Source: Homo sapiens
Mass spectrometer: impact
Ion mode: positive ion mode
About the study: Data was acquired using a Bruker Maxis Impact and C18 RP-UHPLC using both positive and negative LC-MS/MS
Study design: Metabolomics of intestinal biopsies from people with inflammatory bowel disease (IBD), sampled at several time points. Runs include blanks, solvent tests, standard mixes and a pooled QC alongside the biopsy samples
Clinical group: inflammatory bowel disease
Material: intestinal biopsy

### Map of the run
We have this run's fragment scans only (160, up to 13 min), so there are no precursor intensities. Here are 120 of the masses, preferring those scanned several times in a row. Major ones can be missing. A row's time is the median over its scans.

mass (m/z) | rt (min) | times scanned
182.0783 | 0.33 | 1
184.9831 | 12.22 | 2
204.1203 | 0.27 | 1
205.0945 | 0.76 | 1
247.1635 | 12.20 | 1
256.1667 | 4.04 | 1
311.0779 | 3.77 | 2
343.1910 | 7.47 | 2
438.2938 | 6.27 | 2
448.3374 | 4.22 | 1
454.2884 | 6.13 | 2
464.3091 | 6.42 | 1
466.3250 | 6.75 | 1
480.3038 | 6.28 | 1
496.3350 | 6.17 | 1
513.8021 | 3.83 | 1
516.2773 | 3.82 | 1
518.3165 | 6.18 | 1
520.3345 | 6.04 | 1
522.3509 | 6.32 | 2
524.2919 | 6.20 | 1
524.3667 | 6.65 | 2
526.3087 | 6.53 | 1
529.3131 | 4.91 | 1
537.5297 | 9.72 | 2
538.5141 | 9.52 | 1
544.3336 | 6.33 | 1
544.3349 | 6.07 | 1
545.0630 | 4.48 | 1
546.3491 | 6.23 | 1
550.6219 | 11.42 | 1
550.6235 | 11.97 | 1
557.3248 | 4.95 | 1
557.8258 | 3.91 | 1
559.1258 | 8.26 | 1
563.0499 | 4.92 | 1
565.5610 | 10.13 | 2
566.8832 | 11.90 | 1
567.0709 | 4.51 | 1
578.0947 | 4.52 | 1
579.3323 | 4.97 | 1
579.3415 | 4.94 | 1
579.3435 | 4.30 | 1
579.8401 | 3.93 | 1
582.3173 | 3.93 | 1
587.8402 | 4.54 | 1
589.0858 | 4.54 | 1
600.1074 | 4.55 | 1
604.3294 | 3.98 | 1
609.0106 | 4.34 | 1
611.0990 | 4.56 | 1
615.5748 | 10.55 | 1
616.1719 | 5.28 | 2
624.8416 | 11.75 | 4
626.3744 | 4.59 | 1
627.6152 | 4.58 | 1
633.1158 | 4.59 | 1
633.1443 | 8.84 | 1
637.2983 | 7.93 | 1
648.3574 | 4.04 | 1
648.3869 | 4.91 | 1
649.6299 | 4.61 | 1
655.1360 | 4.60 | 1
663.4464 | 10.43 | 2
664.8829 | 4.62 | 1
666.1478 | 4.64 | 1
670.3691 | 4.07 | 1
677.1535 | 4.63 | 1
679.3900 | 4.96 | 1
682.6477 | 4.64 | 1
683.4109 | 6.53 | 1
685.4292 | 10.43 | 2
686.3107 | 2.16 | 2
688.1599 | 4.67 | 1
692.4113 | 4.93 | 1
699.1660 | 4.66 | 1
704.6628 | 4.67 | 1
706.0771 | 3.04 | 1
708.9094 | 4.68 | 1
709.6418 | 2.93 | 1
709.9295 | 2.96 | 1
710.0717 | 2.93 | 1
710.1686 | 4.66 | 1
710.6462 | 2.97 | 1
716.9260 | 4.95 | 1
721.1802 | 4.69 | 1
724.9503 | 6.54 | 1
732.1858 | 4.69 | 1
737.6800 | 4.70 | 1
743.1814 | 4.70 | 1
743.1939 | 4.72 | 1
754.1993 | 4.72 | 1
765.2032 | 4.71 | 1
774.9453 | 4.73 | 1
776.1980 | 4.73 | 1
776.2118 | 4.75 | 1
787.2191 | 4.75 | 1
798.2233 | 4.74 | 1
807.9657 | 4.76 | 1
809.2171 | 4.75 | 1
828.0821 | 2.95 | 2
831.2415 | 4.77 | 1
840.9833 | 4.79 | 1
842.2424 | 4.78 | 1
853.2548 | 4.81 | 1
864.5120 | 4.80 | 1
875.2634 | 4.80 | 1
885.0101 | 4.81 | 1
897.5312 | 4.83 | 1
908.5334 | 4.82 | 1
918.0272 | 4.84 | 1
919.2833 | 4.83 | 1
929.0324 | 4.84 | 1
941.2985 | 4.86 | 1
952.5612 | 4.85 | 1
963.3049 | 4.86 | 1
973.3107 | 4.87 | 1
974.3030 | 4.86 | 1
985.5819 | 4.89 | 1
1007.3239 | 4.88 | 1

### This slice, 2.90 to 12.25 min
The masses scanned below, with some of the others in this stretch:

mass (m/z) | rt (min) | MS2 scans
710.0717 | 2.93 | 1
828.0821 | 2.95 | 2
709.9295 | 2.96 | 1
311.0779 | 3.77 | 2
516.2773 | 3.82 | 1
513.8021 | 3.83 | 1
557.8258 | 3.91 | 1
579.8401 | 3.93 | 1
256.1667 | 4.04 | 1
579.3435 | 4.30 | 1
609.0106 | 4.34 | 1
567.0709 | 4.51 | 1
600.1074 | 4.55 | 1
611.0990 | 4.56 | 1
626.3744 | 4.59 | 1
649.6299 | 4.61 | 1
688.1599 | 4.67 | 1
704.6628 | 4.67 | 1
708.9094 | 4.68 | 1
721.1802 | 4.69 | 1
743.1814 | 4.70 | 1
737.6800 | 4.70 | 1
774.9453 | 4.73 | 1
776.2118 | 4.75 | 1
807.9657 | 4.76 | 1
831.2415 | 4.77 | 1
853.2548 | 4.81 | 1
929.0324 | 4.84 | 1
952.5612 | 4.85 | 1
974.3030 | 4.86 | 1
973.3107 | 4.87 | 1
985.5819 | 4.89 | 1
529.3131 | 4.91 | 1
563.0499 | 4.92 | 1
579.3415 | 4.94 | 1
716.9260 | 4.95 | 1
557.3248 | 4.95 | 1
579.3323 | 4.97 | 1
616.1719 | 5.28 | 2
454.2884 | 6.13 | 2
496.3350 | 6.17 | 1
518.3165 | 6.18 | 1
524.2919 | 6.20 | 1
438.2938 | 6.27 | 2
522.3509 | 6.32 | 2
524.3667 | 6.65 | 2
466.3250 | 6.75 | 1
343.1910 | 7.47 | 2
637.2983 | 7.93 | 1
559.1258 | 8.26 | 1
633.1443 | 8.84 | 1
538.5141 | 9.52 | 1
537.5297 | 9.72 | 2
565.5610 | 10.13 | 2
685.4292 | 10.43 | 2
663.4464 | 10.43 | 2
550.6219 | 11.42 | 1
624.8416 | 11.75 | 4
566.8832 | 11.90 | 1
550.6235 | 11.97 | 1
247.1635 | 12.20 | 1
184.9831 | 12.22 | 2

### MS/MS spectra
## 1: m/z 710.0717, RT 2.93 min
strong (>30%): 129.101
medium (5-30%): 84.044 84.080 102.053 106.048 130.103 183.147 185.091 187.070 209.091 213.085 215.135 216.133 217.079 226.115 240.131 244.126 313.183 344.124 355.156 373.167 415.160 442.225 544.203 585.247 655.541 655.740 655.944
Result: Small ions: 106.048 C3H8NO3+, 102.053 C4H8NO2+, 84.080 C5H10N+.

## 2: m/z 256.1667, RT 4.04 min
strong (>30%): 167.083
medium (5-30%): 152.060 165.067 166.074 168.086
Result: Formula candidates: C10H27NO4P+, score 0.14.

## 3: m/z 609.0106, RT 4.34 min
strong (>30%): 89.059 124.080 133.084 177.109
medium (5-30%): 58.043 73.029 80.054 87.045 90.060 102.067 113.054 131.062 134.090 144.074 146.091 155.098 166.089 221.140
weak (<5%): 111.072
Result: Small ions: 89.059 C4H9O2+, 87.045 C4H7O2+, 73.029 C3H5O2+.

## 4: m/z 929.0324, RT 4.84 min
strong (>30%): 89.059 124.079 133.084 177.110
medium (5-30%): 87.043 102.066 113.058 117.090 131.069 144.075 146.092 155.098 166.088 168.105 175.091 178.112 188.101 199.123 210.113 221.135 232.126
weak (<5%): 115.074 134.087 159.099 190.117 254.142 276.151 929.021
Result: Small ions: 144.075 C5H10N3O2+, 89.059 C4H9O2+, 87.043 C4H7O2+.

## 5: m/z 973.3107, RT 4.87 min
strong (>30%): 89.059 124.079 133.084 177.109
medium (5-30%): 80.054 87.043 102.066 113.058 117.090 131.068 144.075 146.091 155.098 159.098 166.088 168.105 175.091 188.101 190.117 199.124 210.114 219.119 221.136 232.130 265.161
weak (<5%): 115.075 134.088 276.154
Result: Small ions: 89.059 C4H9O2+, 87.043 C4H7O2+.

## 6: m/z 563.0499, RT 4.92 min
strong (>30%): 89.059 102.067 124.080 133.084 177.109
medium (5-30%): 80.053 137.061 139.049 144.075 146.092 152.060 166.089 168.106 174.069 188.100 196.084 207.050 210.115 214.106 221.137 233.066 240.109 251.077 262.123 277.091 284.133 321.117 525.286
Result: Small ions: 144.075 C5H10N3O2+, 89.059 C4H9O2+.

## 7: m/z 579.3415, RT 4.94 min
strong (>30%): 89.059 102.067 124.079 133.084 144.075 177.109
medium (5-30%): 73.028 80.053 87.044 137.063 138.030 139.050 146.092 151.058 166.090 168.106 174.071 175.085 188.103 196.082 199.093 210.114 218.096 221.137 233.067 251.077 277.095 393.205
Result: Small ions: 89.059 C4H9O2+, 87.044 C4H7O2+, 73.028 C3H5O2+.

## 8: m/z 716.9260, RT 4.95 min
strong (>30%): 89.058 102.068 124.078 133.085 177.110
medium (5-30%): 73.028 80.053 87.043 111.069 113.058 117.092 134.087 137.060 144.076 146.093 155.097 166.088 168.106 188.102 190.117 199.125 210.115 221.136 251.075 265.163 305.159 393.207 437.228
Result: Small ions: 89.058 C4H9O2+, 87.043 C4H7O2+, 73.028 C3H5O2+.

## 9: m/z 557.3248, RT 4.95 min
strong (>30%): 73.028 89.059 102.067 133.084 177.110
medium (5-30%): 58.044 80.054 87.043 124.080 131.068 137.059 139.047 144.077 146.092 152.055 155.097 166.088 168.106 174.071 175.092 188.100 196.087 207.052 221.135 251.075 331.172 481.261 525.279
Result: Small ions: 89.059 C4H9O2+, 87.043 C4H7O2+, 73.028 C3H5O2+.

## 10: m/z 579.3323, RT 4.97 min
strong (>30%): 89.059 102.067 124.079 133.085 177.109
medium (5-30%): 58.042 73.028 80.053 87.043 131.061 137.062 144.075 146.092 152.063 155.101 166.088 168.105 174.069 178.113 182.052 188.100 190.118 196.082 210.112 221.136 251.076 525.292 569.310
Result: Small ions: 89.059 C4H9O2+, 87.043 C4H7O2+, 73.028 C3H5O2+.

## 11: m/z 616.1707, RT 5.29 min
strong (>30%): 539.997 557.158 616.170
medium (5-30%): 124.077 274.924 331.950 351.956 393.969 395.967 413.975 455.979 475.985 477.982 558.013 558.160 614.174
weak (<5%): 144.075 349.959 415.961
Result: Small ions: 144.075 C5H10N3O2+.

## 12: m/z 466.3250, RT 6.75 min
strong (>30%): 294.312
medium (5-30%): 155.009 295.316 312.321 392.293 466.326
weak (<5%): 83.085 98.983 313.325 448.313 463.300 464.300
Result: Probably LPE O-18:1, C23H48NO6P, as [M+H]+. A better scan would help confirm this.
Annotated peaks: 98.983 = H4O4P+ | 155.009 = C3H8O5P+ | 294.312 = C20H40N+ | 392.293 = C20H43NO4P+ (loss of C3H6O2) | 466.326 = precursor

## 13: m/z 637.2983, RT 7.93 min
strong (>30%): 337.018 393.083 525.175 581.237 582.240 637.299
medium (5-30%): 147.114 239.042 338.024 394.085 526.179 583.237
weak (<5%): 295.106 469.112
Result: Tentative composition C33H51O8P2+.
Annotated peaks: 239.042 = C4H17O7P2+ | 393.083 = C15H23O8P2+ | 469.112 = C21H27O8P2+ | 525.175 = C25H35O8P2+ | 581.237 = C29H43O8P2+ (loss of C4H8) | 637.299 = precursor
Structure candidates for C33H50O8P2 [M+H]+, most likely first: CC(C)(C)c1ccc(OP2(=O)OCC3(CO2)COP(=O)(Oc2ccc(C(C)(C)C)cc2C(C)(C)C)OC3)c(C(C)(C)C)c1, p=0.47 | other, p=0.53

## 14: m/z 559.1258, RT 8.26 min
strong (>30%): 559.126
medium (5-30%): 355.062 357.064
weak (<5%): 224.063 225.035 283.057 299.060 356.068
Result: Likely siloxane background ion. A better scan would help confirm this.

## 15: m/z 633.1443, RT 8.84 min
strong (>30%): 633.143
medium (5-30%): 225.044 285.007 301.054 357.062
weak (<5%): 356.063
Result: Likely siloxane background ion. A better scan would help confirm this.

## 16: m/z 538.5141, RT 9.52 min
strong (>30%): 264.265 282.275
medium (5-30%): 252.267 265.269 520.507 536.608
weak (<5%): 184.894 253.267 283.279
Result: Ion C34H68NO3+, likely [M+H]+ of C34H67NO3; structure open. A better scan would help confirm this.
Annotated peaks: 252.267 = C17H34N+ | 264.265 = C18H34N+ | 520.507 = C34H66NO2+ (loss of H2O)

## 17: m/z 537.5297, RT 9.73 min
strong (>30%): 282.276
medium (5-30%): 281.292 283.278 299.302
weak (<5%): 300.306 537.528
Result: Tentatively N-[2-(hexadecanoylamino)ethyl]hexadecanamide, CCCCCCCCCCCCCCCC(=O)NCCNC(=O)CCCCCCCCCCCCCCC or a related isomer (C34H68N2O2, [M+H]+). Likely class: Fatty Acyls.
Annotated peaks: 281.292 = C18H37N2+ | 282.276 = C18H36NO+ | 299.302 = C18H39N2O+ | 537.528 = precursor

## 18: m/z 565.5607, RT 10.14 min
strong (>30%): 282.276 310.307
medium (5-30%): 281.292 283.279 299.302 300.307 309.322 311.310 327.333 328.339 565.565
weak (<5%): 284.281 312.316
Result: [M+H]+ of C36H72N2O2; probably N-[2-(hexadecanoylamino)ethyl]octadecanamide, CCCCCCCCCCCCCCCCCC(=O)NCCNC(=O)CCCCCCCCCCCCCCC or a near isomer. Likely class: Fatty Acyls.
Annotated peaks: 281.292 = C18H37N2+ | 282.276 = C18H36NO+ | 299.302 = C18H39N2O+ | 310.307 = C20H40NO+ | 327.333 = C20H43N2O+ | 565.565 = precursor

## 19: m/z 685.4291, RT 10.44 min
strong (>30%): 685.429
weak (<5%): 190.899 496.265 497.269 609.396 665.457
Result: Tentative composition C42H63NaO4P+. This ion alone may not settle the call.

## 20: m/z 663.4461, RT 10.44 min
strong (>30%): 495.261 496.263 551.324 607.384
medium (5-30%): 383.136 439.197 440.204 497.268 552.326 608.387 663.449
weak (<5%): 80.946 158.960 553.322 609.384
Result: Tentative composition C42H64O4P+. This ion alone may not settle the call.
Annotated peaks: 383.136 = C22H24O4P+ | 495.261 = C30H40O4P+ | 551.324 = C34H48O4P+ | 607.384 = C38H56O4P+ (loss of C4H8) | 663.449 = precursor

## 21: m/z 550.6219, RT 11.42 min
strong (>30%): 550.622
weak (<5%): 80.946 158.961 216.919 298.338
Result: Likely inorganic or metal-containing ion.

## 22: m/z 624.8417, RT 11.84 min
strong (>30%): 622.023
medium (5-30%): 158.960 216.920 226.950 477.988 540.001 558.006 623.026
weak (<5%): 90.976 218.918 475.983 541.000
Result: Likely inorganic or metal-containing ion. A better scan would help confirm this.

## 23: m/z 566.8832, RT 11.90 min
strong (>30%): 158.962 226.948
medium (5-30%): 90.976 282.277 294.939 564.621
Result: Likely inorganic or metal-containing ion.

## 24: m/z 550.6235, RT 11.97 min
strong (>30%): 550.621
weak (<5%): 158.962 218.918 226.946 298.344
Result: Likely inorganic or metal-containing ion.

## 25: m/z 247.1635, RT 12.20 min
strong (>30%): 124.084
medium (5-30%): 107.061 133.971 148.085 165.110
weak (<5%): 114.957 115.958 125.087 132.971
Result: Tentative composition C12H19N6+. A better scan would help confirm this. Much of the strong signal is not assigned to this ion.

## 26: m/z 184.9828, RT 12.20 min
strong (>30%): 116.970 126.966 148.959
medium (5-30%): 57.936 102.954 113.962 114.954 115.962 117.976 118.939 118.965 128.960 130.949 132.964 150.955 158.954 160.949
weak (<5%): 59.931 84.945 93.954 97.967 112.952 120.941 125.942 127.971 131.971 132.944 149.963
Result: Likely inorganic or metal-containing ion.

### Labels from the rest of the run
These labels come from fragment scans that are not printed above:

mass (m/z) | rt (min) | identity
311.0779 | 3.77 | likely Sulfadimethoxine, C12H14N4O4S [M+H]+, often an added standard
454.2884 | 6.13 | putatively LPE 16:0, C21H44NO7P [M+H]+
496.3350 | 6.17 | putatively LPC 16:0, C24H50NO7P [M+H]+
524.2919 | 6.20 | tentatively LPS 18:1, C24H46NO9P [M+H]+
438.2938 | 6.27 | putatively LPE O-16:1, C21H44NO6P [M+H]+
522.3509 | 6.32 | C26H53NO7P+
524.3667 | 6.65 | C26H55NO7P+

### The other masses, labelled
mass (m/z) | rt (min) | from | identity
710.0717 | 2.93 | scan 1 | unknown
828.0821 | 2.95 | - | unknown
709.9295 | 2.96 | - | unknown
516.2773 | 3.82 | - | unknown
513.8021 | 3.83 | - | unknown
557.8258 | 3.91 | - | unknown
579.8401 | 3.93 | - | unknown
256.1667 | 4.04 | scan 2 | unknown
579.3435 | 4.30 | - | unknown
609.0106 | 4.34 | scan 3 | unknown
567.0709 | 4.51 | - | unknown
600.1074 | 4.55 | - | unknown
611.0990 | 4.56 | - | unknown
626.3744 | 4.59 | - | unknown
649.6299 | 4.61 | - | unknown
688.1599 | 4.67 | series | likely a PEG-type polymer or detergent, one of a series 44.026 Da apart in neutral mass
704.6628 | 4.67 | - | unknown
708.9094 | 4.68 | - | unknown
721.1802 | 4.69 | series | likely a PEG-type polymer or detergent, one of a series 44.026 Da apart in neutral mass
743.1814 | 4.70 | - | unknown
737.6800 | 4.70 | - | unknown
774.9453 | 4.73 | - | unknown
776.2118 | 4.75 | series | likely a PEG-type polymer or detergent, one of a series 44.026 Da apart in neutral mass
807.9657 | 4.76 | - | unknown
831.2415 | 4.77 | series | likely a PEG-type polymer or detergent, one of a series 44.026 Da apart in neutral mass
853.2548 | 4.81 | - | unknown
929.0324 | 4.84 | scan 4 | unknown
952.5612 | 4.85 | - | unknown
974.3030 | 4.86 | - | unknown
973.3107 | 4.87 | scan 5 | unknown
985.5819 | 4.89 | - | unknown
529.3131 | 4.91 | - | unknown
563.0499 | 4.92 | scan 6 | unknown
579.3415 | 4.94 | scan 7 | unknown
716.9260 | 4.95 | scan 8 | unknown
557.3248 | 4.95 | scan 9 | unknown
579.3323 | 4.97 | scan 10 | unknown
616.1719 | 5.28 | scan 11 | unknown
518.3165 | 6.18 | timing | probably [M+Na]+ of the molecule that gives 496.3350 (putatively LPC 16:0)
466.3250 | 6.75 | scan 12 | likely LPE O-18:1, C23H48NO6P [M+H]+
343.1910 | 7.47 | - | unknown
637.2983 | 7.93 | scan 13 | tentatively C33H51O8P2+
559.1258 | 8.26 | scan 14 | probably a siloxane background ion
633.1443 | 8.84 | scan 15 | probably a siloxane background ion
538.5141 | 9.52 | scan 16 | probably C34H67NO3 [M+H]+
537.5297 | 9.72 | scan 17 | tentatively N-[2-(hexadecanoylamino)ethyl]hexadecanamide or an isomer, C34H68N2O2 [M+H]+, usually a lab contaminant
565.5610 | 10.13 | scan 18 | likely N-[2-(hexadecanoylamino)ethyl]octadecanamide or an isomer, C36H72N2O2 [M+H]+, usually a lab contaminant
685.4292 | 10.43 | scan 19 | tentatively C42H63NaO4P+
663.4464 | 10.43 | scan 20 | tentatively C42H64O4P+
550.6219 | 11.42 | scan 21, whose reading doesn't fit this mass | unknown
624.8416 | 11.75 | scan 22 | probably an inorganic or metal-containing ion
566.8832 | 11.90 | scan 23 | probably an inorganic or metal-containing ion
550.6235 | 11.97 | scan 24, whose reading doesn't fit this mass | unknown
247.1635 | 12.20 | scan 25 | tentatively C12H19N6+ (the spectrum may be mixed)
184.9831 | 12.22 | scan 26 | probably an inorganic or metal-containing ion

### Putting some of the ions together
- At 6.17 min, 2 masses probably come from one molecule, putatively LPC 16:0 (C24H50NO7P): 496.3350 [M+H]+ and 518.3165 [M+Na]+.